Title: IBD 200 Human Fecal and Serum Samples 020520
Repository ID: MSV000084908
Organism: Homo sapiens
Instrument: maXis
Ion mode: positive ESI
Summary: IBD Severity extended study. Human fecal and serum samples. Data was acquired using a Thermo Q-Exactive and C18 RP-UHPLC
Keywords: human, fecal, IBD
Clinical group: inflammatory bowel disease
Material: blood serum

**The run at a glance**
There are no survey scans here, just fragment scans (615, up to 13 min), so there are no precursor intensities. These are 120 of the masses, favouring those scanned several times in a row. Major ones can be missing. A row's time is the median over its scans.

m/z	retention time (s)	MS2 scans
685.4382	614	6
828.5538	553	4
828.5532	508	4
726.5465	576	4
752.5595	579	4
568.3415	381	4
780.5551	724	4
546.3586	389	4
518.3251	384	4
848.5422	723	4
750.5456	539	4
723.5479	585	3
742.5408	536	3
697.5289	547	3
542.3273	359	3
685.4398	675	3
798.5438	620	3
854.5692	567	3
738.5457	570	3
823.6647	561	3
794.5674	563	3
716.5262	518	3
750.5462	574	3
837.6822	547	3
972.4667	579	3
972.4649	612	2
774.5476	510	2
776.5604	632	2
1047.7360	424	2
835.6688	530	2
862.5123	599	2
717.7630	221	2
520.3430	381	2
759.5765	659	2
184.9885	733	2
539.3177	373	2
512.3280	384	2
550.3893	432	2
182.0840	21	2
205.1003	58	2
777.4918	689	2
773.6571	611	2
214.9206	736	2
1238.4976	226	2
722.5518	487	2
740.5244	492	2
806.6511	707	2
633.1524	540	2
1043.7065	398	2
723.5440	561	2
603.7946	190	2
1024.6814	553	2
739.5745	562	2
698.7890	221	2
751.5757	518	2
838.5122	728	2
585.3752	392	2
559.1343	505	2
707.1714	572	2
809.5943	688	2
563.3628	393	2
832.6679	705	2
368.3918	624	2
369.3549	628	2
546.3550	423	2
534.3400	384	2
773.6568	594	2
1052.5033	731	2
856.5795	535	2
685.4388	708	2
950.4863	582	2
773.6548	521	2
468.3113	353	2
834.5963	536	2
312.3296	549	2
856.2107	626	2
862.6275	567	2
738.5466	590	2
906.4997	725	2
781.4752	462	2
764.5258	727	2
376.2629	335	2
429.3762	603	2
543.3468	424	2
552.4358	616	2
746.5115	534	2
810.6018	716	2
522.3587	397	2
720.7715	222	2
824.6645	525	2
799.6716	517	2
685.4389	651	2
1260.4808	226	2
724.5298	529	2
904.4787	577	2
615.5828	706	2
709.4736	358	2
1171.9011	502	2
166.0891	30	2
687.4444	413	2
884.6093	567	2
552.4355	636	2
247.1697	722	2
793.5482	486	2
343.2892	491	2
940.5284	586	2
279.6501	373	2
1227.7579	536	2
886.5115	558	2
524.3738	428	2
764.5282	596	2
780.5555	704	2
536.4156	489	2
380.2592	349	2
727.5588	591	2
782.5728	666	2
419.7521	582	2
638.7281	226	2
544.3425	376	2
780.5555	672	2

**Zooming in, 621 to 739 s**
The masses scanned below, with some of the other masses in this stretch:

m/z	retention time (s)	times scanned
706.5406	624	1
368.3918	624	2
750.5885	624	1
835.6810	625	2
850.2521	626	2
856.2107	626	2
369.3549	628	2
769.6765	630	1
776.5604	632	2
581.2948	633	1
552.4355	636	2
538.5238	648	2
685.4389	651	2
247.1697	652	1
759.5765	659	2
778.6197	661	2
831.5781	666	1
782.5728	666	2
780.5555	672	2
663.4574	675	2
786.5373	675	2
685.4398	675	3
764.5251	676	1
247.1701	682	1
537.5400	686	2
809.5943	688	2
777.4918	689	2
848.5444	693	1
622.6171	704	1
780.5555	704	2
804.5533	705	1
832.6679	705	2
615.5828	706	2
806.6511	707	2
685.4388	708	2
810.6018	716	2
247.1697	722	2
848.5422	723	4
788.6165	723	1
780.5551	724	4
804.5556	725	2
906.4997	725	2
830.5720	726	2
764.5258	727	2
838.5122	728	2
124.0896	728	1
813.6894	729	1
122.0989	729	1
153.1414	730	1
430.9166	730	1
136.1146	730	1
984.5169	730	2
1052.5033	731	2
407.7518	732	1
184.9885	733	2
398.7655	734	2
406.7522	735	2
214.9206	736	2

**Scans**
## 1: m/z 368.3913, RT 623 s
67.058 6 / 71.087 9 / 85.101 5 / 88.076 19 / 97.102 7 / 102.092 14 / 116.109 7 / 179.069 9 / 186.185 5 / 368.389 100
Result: C24H50NO+; most likely C24H49NO as [M+H]+. No structure assigned. Estimated probability 0.87.
Ranked candidates for C24H49NO [M+H]+: tetracosanamide, CCCCCCCCCCCCCCCCCCCCCCCC(N)=O 0.29; 4-icosylmorpholine, CCCCCCCCCCCCCCCCCCCCN1CCOCC1 0.09; N-docosylacetamide, CCCCCCCCCCCCCCCCCCCCCCNC(C)=O 0.04; N-tridecylundecanamide, CCCCCCCCCCCCCNC(=O)CCCCCCCCCC 0.03; something else 0.55
Annotated peaks: 85.101 C6H13+; 88.076 C4H10NO+; 97.102 C7H13+; 102.092 C5H12NO+; 186.185 C11H24NO+; 368.389 precursor

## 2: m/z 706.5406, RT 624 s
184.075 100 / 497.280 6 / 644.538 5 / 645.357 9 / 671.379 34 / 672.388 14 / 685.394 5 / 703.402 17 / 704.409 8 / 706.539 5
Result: Lipid: PC 30:0 (C38H76NO8P, [M+H]+). Sum composition; the individual chains are not resolved.
Annotated peaks: 644.538 C37H75NO5P+ loss of CH2O3; 706.539 precursor

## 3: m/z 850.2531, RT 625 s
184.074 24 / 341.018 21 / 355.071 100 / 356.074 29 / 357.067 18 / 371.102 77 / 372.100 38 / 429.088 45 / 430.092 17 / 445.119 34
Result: Likely siloxane background ion. This scan alone may not settle the call. Estimated probability 0.93.

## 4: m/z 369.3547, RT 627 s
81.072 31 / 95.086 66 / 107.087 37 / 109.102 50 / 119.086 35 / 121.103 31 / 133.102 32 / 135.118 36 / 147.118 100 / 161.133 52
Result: The ion is C27H45+. Estimated probability 0.98. Likely class: Steroids and steroid derivatives. This scan alone may not settle the call.
Annotated peaks: 95.086 C7H11+; 109.102 C8H13+; 119.086 C9H11+; 133.102 C10H13+; 147.118 C11H15+; 161.133 C12H17+

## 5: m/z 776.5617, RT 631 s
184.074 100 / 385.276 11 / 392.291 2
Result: The ion is C45H79NO7P+. Estimated probability 0.97. Likely class: Glycerophospholipids.
Annotated peaks: 184.074 C5H15NO4P+; 385.276 C25H37O3+

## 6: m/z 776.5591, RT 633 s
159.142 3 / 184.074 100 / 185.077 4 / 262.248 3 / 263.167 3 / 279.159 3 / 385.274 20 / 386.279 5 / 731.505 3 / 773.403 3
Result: The ion is C45H79NO7P+. Estimated probability 0.97. Likely class: Glycerophospholipids.
Annotated peaks: 184.074 C5H15NO4P+

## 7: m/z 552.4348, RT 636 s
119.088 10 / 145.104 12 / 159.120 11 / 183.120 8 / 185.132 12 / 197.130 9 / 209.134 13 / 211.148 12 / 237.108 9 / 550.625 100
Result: Unknown.

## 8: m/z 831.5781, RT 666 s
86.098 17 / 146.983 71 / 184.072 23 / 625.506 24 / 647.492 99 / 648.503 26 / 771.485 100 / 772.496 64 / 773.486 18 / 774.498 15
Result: Ion formula probably C46H82NNaO8P+. What was isolated is the M+1 isotope of that ion.

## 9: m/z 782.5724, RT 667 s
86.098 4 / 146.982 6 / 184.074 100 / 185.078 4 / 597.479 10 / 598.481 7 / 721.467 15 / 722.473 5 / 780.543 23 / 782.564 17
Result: Ion formula probably C44H81NO8P+. Estimated probability 0.70. Likely class: Glycerophospholipids.
Annotated peaks: 184.074 C5H15NO4P+; 598.481 C31H69NO7P+; 782.564 precursor

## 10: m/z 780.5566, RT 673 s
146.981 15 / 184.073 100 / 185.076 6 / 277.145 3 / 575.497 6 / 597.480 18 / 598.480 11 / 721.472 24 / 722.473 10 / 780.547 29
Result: Ion formula probably C42H80NNaO8P+. Estimated probability 0.62. Likely class: Glycerophospholipids.
Annotated peaks: 146.981 C2H5NaO4P+; 780.547 precursor

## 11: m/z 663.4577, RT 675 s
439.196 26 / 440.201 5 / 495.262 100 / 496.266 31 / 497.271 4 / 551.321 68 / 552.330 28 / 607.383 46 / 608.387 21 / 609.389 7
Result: Ion formula probably C42H64O4P+. This scan alone may not settle the call. Some main peaks are unassigned, so the spectrum may be mixed.

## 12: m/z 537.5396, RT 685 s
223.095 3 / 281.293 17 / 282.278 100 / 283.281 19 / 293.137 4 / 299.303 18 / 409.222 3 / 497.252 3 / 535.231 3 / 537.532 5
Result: The ion is C34H69N2O2+. This scan alone may not settle the call.

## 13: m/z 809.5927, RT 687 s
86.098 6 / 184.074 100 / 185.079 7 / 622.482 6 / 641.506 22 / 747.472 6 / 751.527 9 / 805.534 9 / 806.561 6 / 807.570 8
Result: Tentatively the lipid PC 38:5 (C46H82NO8P, [M+H]+). What was isolated is the M+1 isotope of that ion. Estimated probability 0.59.

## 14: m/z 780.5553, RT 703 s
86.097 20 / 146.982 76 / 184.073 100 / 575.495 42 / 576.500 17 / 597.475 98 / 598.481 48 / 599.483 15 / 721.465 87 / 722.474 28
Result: Ion formula probably C42H80NNaO8P+. This spectrum alone may not be enough to confirm it. Estimated probability 0.68.
Annotated peaks: 86.097 C5H12N+; 146.982 C2H5NaO4P+; 722.474 C38H70NNaO8P+ loss of C4H10

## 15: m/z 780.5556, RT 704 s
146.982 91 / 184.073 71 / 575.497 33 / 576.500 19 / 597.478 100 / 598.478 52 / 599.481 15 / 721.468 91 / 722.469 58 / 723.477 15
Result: Tentatively the lipid PC 34:2 (C42H80NO8P, [M+Na]+). Estimated probability 0.56.
Annotated peaks: 146.982 C2H5NaO4P+

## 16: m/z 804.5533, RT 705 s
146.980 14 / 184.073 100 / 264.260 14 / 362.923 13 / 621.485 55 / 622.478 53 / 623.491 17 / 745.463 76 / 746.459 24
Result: Probably PC 38:7, C46H78NO8P, as [M+H]+. This scan alone may not settle the call. Estimated probability 0.80.
Annotated peaks: 184.073 C5H15NO4P+; 621.485 C34H70O7P+

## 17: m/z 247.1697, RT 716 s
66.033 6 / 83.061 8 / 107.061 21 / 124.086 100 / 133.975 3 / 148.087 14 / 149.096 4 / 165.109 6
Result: Ion formula probably C12H19N6+. Estimated probability 0.74.
Annotated peaks: 66.033 C4H4N+; 83.061 C4H7N2+; 107.061 C6H7N2+; 124.086 C6H10N3+; 148.087 C8H10N3+ loss of C4H9N3

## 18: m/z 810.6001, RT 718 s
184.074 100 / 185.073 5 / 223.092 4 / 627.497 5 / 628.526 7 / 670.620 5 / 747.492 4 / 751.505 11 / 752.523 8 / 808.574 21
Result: The ion is C44H86NNaO8P+. This scan alone may not settle the call. Estimated probability 0.93.
Annotated peaks: 628.526 C38H71NNaO4+; 752.523 C40H76NNaO8P+ loss of C4H10

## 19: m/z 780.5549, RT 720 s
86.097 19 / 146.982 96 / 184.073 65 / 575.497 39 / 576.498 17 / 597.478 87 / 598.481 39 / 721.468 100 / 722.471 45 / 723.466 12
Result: Ion formula probably C42H80NNaO8P+. This spectrum alone may not be enough to confirm it. Estimated probability 0.55.
Annotated peaks: 86.097 C5H12N+; 146.982 C2H5NaO4P+

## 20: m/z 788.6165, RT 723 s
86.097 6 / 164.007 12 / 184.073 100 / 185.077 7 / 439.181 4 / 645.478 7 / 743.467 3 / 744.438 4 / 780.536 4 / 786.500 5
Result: C44H87NO8P+; most likely C44H86NO8P as [M+H]+. No structure assigned. Estimated probability 0.92. Likely class: Glycerophospholipids.
Annotated peaks: 86.097 C5H12N+; 184.073 C5H15NO4P+

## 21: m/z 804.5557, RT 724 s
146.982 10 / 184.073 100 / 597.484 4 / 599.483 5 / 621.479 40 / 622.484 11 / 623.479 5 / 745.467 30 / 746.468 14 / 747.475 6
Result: C46H79NO8P+; most likely C46H78NO8P as [M+H]+. No structure assigned. Estimated probability 0.77. Likely class: Glycerophospholipids. This scan alone may not settle the call.
Annotated peaks: 184.073 C5H15NO4P+; 599.483 C35H68O5P+; 623.479 C37H68O5P+

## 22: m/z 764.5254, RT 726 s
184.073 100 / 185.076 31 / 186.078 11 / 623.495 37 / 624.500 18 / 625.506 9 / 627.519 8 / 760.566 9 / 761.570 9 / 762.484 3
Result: Probably PE 38:6, C43H74NO8P, as [M+H]+. Estimated probability 0.88.
Annotated peaks: 184.073 C5H15NO4P+

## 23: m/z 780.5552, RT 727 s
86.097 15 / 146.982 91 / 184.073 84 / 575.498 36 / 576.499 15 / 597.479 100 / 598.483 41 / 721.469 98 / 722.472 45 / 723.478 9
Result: Tentatively the lipid PC 34:2 (C42H80NO8P, [M+Na]+). Estimated probability 0.59.
Annotated peaks: 86.097 C5H12N+; 146.982 C2H5NaO4P+

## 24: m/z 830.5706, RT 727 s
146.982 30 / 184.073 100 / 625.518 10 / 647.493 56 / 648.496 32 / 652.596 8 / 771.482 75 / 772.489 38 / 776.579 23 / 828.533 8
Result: Ion formula probably C46H82NNaO8P+. Estimated probability 0.83. Likely class: Glycerophospholipids. This scan alone may not settle the call.
Annotated peaks: 146.982 C2H5NaO4P+; 772.489 C42H72NNaO8P+ loss of C4H10

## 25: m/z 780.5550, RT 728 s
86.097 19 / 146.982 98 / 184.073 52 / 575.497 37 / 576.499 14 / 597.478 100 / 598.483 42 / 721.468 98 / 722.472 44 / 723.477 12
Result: The ion is C42H80NNaO8P+. Estimated probability 0.98. Likely class: Glycerophospholipids.
Annotated peaks: 86.097 C5H12N+; 146.982 C2H5NaO4P+

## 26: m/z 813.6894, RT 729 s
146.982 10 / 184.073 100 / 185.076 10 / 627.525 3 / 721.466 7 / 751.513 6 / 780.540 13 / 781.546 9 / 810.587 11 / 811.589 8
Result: Ion formula probably C47H94N2O6P+.

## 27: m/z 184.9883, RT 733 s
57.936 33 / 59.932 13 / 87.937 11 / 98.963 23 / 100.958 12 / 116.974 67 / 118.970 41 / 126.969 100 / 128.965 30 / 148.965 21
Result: Likely inorganic or metal-containing ion. Estimated probability 0.80.

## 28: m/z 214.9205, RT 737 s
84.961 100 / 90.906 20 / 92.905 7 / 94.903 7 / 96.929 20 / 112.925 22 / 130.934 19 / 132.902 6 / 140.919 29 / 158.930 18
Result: Likely inorganic or metal-containing ion. Estimated probability 0.80.

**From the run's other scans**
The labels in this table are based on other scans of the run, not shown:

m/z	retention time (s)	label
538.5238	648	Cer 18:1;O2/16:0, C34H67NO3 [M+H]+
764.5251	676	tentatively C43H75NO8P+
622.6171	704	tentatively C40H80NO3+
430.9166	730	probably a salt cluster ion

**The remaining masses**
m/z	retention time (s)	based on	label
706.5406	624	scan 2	PC 30:0, C38H76NO8P [M+H]+
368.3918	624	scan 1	probably C24H49NO [M+H]+
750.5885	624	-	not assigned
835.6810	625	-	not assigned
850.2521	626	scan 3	probably a siloxane background ion
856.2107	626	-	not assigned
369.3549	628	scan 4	probably C27H45+
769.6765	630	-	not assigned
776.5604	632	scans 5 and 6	C45H79NO7P+
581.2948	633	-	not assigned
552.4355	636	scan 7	not assigned
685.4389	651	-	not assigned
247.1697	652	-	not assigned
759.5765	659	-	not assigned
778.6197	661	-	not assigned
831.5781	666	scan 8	perhaps an isotope peak of C46H82NNaO8P+
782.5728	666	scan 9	tentatively C44H81NO8P+
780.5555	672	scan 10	tentatively C42H80NNaO8P+
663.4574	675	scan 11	tentatively C42H64O4P+ (the spectrum may be mixed)
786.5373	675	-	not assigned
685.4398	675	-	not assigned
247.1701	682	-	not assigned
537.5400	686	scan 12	probably C34H69N2O2+
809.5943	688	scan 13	perhaps an isotope peak of C46H83NO8P+
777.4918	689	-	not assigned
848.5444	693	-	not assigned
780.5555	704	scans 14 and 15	tentatively PC 34:2, C42H80NO8P [M+Na]+
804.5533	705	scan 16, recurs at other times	likely PC 38:7, C46H78NO8P [M+H]+ (perhaps background, or a peak's tail)
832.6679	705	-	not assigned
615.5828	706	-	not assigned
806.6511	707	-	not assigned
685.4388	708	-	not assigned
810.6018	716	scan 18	probably C44H86NNaO8P+
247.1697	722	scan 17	tentatively C12H19N6+
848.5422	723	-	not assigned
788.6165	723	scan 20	probably C44H86NO8P [M+H]+
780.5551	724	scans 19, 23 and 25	tentatively PC 34:2, C42H80NO8P [M+Na]+
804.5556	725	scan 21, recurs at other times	probably C46H78NO8P [M+H]+ (perhaps background, or a peak's tail)
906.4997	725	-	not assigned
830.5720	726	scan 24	tentatively C46H82NNaO8P+
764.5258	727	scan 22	likely PE 38:6, C43H74NO8P [M+H]+
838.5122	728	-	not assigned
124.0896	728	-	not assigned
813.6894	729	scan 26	tentatively C47H94N2O6P+
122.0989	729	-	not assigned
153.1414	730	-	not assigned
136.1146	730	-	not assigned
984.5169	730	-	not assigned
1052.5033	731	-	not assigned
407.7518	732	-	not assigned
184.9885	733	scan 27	probably an inorganic or metal-containing ion
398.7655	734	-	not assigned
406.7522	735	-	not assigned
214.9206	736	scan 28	probably an inorganic or metal-containing ion